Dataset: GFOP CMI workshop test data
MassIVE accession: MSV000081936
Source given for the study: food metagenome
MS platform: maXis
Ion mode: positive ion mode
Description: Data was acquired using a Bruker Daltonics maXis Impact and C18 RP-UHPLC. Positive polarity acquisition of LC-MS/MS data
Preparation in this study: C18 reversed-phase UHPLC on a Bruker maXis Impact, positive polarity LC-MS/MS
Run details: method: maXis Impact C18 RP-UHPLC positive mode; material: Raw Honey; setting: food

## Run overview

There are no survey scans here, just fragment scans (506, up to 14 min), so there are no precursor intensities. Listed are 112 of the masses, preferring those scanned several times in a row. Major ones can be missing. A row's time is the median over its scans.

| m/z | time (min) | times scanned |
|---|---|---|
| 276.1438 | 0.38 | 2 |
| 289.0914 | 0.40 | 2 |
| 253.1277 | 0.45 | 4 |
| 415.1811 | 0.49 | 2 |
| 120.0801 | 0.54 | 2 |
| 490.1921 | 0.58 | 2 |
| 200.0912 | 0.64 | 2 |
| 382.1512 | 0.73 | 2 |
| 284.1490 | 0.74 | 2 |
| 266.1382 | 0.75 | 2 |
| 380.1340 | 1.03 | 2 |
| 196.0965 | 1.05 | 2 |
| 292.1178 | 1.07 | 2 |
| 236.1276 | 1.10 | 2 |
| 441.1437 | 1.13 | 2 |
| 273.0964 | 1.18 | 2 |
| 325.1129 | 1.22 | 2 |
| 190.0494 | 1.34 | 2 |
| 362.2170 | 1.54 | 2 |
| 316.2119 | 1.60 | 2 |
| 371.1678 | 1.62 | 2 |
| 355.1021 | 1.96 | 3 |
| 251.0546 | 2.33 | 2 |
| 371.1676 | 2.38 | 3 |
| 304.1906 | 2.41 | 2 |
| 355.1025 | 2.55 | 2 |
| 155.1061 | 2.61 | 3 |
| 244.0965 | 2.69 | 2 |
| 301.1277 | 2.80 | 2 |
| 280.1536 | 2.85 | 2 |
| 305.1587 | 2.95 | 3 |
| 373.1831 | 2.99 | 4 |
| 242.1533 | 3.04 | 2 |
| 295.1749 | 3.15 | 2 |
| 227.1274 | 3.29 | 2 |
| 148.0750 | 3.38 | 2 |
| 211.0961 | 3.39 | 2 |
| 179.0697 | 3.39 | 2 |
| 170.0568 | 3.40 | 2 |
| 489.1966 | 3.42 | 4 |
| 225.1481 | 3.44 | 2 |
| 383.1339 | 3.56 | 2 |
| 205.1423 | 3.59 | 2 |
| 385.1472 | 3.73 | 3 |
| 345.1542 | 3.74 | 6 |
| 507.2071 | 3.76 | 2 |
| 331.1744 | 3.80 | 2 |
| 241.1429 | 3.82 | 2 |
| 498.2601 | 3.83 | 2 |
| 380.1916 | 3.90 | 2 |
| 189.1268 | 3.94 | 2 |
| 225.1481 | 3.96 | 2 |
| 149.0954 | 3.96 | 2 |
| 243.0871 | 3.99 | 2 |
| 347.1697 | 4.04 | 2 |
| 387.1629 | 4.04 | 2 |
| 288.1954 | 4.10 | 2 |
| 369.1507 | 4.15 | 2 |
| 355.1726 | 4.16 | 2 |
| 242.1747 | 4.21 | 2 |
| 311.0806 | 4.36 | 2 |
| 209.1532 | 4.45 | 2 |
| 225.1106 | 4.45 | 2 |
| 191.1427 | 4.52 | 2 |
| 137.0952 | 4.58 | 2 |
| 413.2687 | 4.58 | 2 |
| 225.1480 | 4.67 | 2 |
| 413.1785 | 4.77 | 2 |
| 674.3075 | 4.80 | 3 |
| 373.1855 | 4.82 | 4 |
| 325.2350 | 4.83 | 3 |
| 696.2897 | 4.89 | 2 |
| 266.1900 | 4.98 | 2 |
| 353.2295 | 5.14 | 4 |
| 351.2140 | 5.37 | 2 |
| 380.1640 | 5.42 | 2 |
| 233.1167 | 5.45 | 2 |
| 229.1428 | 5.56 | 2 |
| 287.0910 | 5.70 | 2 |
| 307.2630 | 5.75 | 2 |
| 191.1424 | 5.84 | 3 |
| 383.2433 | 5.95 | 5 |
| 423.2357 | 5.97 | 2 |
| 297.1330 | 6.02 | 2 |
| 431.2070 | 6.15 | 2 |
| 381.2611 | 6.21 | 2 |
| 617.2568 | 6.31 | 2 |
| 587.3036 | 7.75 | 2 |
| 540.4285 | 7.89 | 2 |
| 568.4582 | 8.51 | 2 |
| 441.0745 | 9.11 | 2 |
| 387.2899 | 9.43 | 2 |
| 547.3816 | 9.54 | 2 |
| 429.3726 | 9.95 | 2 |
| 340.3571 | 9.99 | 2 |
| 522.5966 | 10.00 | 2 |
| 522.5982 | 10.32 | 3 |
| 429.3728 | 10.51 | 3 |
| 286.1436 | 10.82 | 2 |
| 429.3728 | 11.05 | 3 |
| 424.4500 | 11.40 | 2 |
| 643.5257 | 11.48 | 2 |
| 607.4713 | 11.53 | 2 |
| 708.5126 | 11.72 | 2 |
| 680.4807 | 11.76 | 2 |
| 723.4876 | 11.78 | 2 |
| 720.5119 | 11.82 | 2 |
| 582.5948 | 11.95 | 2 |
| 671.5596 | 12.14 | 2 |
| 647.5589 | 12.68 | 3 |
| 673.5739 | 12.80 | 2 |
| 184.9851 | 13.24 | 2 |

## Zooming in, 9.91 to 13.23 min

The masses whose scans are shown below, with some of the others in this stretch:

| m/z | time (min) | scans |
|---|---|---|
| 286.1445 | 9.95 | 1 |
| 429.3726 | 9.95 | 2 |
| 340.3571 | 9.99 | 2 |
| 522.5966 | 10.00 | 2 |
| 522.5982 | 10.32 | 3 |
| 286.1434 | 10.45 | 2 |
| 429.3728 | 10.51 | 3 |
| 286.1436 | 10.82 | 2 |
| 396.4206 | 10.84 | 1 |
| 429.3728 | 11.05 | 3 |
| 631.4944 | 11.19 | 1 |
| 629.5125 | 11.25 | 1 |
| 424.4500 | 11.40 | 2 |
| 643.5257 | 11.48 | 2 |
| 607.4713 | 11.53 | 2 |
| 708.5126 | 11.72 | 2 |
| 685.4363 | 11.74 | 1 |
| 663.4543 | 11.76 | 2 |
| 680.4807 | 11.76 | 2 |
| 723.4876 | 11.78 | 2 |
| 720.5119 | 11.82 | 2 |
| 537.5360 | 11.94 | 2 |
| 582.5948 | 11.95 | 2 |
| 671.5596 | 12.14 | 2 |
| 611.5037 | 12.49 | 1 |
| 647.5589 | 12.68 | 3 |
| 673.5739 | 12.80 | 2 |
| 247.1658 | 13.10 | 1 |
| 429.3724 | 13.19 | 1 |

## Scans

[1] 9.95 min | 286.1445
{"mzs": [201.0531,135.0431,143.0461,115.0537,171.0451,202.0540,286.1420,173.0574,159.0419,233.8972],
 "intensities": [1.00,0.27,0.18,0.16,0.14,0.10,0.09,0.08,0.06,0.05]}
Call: C17H19NO3, seen as [M+H]+. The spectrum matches Piperine, O=C(C=CC=Cc1ccc2c(c1)OCO2)N1CCCCC1 (MSI level 2).
Peak formulas, by exact mass: 286.1420: C17H20NO3+ precursor | 201.0531: C12H9O3+ (*C(=O)C=CC=Cc1ccc2c(c1)OCO2) | 135.0431: C8H7O2+ | 115.0537: C9H7+

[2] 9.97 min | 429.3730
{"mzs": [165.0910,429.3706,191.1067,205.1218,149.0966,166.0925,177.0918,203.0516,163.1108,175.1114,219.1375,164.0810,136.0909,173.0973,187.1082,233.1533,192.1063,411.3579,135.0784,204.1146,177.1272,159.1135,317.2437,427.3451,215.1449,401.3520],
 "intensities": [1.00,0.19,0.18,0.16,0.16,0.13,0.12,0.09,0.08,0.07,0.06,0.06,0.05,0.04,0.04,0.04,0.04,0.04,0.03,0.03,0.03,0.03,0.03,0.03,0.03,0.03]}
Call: Composition C29H49O2+; not identified further. Confidence 0.98.
Peak formulas, by exact mass: 429.3706: C29H49O2+ precursor | 219.1375: C14H19O2+ | 205.1218: C13H17O2+ | 191.1067: C12H15O2+ | 175.1114: C12H15O+ | 165.0910: C10H13O2+ | 163.1108: C11H15O+
Structure candidates for C29H48O2 [M+H]+, most likely first: 26% Cc1c(C)c2c(c(C)c1O)CCC(C)(C=CCC(C)CCCC(C)CCCC(C)C)O2 | 74% other

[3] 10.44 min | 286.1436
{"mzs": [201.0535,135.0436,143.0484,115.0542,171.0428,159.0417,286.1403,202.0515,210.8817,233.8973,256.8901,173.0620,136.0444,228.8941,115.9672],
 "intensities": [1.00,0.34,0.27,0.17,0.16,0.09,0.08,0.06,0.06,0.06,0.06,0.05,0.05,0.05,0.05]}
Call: Putatively Piperine (C17H19NO3, [M+H]+): O=C(C=CC=Cc1ccc2c(c1)OCO2)N1CCCCC1 Regioisomers cannot be ruled out by MS2.
Peak formulas, by exact mass: 286.1403: C17H20NO3+ precursor | 201.0535: C12H9O3+ (*C(=O)C=CC=Cc1ccc2c(c1)OCO2) | 171.0428: C11H7O2+ | 143.0484: C10H7O+ | 135.0436: C8H7O2+ | 115.0542: C9H7+

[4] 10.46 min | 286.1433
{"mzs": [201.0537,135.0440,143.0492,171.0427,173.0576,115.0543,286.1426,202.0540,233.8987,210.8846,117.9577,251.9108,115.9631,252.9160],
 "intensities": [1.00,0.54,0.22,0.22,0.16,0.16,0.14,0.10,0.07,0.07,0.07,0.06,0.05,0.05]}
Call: [M+H]+, C17H19NO3, O=C(C=CC=Cc1ccc2c(c1)OCO2)N1CCCCC1, Piperine [level 2].
Peak formulas, by exact mass: 286.1426: C17H20NO3+ precursor | 201.0537: C12H9O3+ (*C(=O)C=CC=Cc1ccc2c(c1)OCO2) | 171.0427: C11H7O2+ | 143.0492: C10H7O+ | 135.0440: C8H7O2+ | 115.0543: C9H7+

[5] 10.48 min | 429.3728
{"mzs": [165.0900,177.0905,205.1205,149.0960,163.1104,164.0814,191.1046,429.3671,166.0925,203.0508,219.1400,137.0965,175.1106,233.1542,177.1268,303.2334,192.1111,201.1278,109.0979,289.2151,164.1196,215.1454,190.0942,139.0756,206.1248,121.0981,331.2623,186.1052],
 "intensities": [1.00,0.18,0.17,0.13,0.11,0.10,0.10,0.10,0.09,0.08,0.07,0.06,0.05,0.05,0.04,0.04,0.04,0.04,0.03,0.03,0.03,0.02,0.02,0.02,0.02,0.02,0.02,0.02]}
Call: Composition C29H49O2+; not identified further. Confidence 0.99.
Peak formulas, by exact mass: 429.3671: C29H49O2+ precursor | 205.1205: C13H17O2+ | 177.1268: C12H17O+ | 177.0905: C11H13O2+ | 175.1106: C12H15O+ | 165.0900: C10H13O2+ | 163.1104: C11H15O+ | 149.0960: C10H13O+
Structure candidates, most likely first: 12% Cc1c(C)c2c(c(C)c1O)C=CC(C)(CCCC(C)CCCC(C)CCCC(C)C)O2 as [M+H]+ | 9% Tocopherylquinone, CC1=C(C)C(=O)C(CCC(C)(O)CCCC(C)CCCC(C)CCCC(C)C)=C(C)C1=O as [M+H-H2O]+ | 4% Cc1c(C)c2c(c(C)c1O)CCC(C)(CCCC(C)CCCC(C)CCCC(C)(C)O)O2 as [M+H-H2O]+ | 3% 13-hydroxy-alpha-tocopherol, Cc1c(C)c2c(c(C)c1O)CCC(C)(CCCC(C)CCCC(C)CCCC(C)CO)O2 as [M+H-H2O]+ | 72% other

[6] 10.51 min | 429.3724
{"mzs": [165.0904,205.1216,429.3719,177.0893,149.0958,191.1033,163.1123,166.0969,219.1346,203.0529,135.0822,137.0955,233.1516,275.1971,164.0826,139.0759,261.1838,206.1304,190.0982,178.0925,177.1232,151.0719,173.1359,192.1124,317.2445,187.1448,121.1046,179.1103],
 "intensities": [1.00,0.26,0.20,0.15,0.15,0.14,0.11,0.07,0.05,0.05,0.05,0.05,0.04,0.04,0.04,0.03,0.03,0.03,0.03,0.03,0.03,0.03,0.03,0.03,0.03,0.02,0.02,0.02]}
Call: Composition C29H49O2+; not identified further. Confidence 0.98. Likely class: Prenol lipids.
Peak formulas, by exact mass: 429.3719: C29H49O2+ precursor | 233.1516: C15H21O2+ | 205.1216: C13H17O2+ | 177.0893: C11H13O2+ | 165.0904: C10H13O2+ | 149.0958: C10H13O+ | 137.0955: C9H13O+
Structure candidates for C29H48O2 [M+H]+, most likely first: 26% Cc1c(C)c2c(c(C)c1O)CCC(C)(C=CCC(C)CCCC(C)CCCC(C)C)O2 | 74% other

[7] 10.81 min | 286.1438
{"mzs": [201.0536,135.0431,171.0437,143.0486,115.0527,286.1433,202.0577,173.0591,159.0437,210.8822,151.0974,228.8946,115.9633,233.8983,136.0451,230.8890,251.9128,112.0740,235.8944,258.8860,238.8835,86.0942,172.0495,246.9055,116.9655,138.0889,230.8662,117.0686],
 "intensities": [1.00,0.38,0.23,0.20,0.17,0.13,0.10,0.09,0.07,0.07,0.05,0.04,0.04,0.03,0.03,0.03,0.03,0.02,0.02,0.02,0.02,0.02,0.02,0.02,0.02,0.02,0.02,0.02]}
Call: Neutral formula C17H19NO3 ([M+H]+); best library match Piperine, SMILES O=C(C=CC=Cc1ccc2c(c1)OCO2)N1CCCCC1.
Peak formulas, by exact mass: 286.1433: C17H20NO3+ precursor | 201.0536: C12H9O3+ (*C(=O)C=CC=Cc1ccc2c(c1)OCO2) | 173.0591: C11H9O2+ (*C=CC=Cc1ccc2c(c1)OCO2) | 171.0437: C11H7O2+ | 159.0437: C10H7O2+ | 143.0486: C10H7O+ | 135.0431: C8H7O2+ | 117.0686: C9H9+

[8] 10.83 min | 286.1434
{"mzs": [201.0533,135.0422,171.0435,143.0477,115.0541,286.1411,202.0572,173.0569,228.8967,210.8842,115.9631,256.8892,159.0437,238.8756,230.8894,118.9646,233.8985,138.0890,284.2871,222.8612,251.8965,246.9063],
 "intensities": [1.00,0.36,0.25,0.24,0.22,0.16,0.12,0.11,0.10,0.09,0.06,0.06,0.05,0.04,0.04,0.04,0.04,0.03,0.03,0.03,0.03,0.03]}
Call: Composition C17H20NO3+; not identified further. Confidence 1.00.
Peak formulas, by exact mass: 286.1411: C17H20NO3+ precursor | 201.0533: C12H9O3+ (C5H11N lost) | 171.0435: C11H7O2+ | 159.0437: C10H7O2+ | 143.0477: C10H7O+ | 115.0541: C9H7+

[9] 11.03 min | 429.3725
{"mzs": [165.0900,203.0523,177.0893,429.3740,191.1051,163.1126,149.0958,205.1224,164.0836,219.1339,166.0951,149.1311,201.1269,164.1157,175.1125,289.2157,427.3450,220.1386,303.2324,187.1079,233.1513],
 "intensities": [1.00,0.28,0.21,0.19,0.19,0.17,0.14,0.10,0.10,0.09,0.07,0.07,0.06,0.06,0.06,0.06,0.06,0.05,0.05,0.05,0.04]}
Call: Composition C29H49O2+; not identified further. Confidence 0.98. Likely class: Prenol lipids.
Peak formulas, by exact mass: 429.3740: C29H49O2+ precursor | 289.2157: C19H29O2+ | 233.1513: C15H21O2+ | 205.1224: C13H17O2+ | 201.1269: C14H17O+ | 191.1051: C12H15O2+ | 177.0893: C11H13O2+ | 165.0900: C10H13O2+ | 149.1311: C11H17+ | 149.0958: C10H13O+
Structure candidates for C29H48O2 [M+H]+, most likely first: 26% Cc1c(C)c2c(c(C)c1O)CCC(C)(C=CCC(C)CCCC(C)CCCC(C)C)O2 | 74% other

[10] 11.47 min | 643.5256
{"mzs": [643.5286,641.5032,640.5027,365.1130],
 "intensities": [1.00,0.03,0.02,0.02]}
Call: Reads as inorganic or metal-containing ion. Confidence 0.80.

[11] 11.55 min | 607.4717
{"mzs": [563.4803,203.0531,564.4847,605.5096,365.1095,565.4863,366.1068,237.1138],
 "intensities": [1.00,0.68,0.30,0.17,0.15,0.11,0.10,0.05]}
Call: Losses from the precursor: CO2 to 563.4803. Ranked ion formulas (unconfirmed): C32H67N2O6S+, score 0.11. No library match.

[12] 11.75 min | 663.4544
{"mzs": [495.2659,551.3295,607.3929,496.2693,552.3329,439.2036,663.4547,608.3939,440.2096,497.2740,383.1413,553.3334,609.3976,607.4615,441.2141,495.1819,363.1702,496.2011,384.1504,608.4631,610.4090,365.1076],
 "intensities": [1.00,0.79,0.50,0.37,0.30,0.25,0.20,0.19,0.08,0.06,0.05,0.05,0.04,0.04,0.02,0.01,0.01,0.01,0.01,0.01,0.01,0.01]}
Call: [M+H]+, C42H63O4P, CC(C)(C)c1ccc(OP(=O)(Oc2ccc(C(C)(C)C)cc2C(C)(C)C)Oc2ccc(C(C)(C)C)cc2C(C)(C)C)c(C(C)(C)C)c1, Tris(2,4-di-tert-butylphenyl)phosphate [level 2].
Peak formulas, by exact mass: 663.4547: C42H64O4P+ precursor | 495.2659: C30H40O4P+ | 439.2036: C26H32O4P+ | 383.1413: C22H24O4P+

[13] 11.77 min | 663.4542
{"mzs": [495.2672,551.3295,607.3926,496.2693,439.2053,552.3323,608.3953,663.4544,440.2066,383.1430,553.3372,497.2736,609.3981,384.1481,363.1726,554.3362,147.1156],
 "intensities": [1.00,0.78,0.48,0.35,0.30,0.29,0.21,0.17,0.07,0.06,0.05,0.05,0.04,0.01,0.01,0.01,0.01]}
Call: Composition C42H64O4P+; not identified further.

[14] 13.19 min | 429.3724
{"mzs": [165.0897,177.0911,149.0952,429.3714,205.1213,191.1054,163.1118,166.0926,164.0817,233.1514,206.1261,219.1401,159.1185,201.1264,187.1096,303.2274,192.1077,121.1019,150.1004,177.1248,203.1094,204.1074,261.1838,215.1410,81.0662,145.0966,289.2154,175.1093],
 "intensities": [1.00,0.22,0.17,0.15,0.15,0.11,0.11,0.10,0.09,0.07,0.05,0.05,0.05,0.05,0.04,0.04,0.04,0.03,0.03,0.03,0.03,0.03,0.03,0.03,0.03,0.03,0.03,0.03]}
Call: Composition C29H49O2+; not identified further. Confidence 0.98.
Peak formulas, by exact mass: 429.3714: C29H49O2+ precursor | 233.1514: C15H21O2+ | 205.1213: C13H17O2+ | 201.1264: C14H17O+ | 191.1054: C12H15O2+ | 177.0911: C11H13O2+ | 165.0897: C10H13O2+ | 163.1118: C11H15O+ | 149.0952: C10H13O+
Structure candidates for C29H48O2 [M+H]+, most likely first: 26% Cc1c(C)c2c(c(C)c1O)CCC(C)(C=CCC(C)CCCC(C)CCCC(C)C)O2 | 74% other

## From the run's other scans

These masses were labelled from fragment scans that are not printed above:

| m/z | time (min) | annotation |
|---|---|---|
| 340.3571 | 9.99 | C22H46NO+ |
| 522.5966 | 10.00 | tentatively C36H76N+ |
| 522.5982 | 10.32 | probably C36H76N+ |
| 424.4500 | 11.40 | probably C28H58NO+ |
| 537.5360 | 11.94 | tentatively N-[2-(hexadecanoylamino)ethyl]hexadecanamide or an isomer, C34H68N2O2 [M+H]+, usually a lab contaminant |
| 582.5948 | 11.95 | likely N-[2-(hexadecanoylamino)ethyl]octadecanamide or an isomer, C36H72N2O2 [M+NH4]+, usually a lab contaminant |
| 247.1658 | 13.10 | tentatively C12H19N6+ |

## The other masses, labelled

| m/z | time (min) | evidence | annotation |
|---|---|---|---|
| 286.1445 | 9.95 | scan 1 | putatively Piperine, C17H19NO3 [M+H]+ |
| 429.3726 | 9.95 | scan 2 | C29H49O2+ |
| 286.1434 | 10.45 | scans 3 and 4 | putatively Piperine, C17H19NO3 [M+H]+ |
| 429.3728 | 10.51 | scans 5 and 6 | C29H49O2+ |
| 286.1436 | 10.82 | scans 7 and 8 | putatively Piperine, C17H19NO3 [M+H]+ |
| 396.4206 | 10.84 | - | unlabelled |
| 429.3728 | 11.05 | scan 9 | C29H49O2+ |
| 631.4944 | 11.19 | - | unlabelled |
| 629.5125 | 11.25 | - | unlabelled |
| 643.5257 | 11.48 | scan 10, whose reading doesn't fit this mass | unlabelled |
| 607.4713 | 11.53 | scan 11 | unlabelled |
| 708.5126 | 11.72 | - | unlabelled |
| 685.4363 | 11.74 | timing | probably [M+Na]+ of the molecule that gives 663.4543 (putatively Tris(2,4-di-tert-butylphenyl)phosphate), usually a lab contaminant |
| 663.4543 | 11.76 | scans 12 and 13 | putatively Tris(2,4-di-tert-butylphenyl)phosphate, C42H63O4P [M+H]+, usually a lab contaminant |
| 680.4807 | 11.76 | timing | probably [M+NH4]+ of the molecule that gives 663.4543 (putatively Tris(2,4-di-tert-butylphenyl)phosphate), usually a lab contaminant |
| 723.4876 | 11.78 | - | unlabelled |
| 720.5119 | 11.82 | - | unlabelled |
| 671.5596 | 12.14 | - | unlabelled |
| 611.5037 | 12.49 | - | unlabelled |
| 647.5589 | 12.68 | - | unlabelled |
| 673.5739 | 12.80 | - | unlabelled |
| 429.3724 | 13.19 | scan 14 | C29H49O2+ |

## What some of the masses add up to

- At 11.76 min, 3 masses probably come from one molecule, putatively Tris(2,4-di-tert-butylphenyl)phosphate (C42H63O4P), usually a lab contaminant: 663.4543 [M+H]+, 685.4363 [M+Na]+ and 680.4807 [M+NH4]+.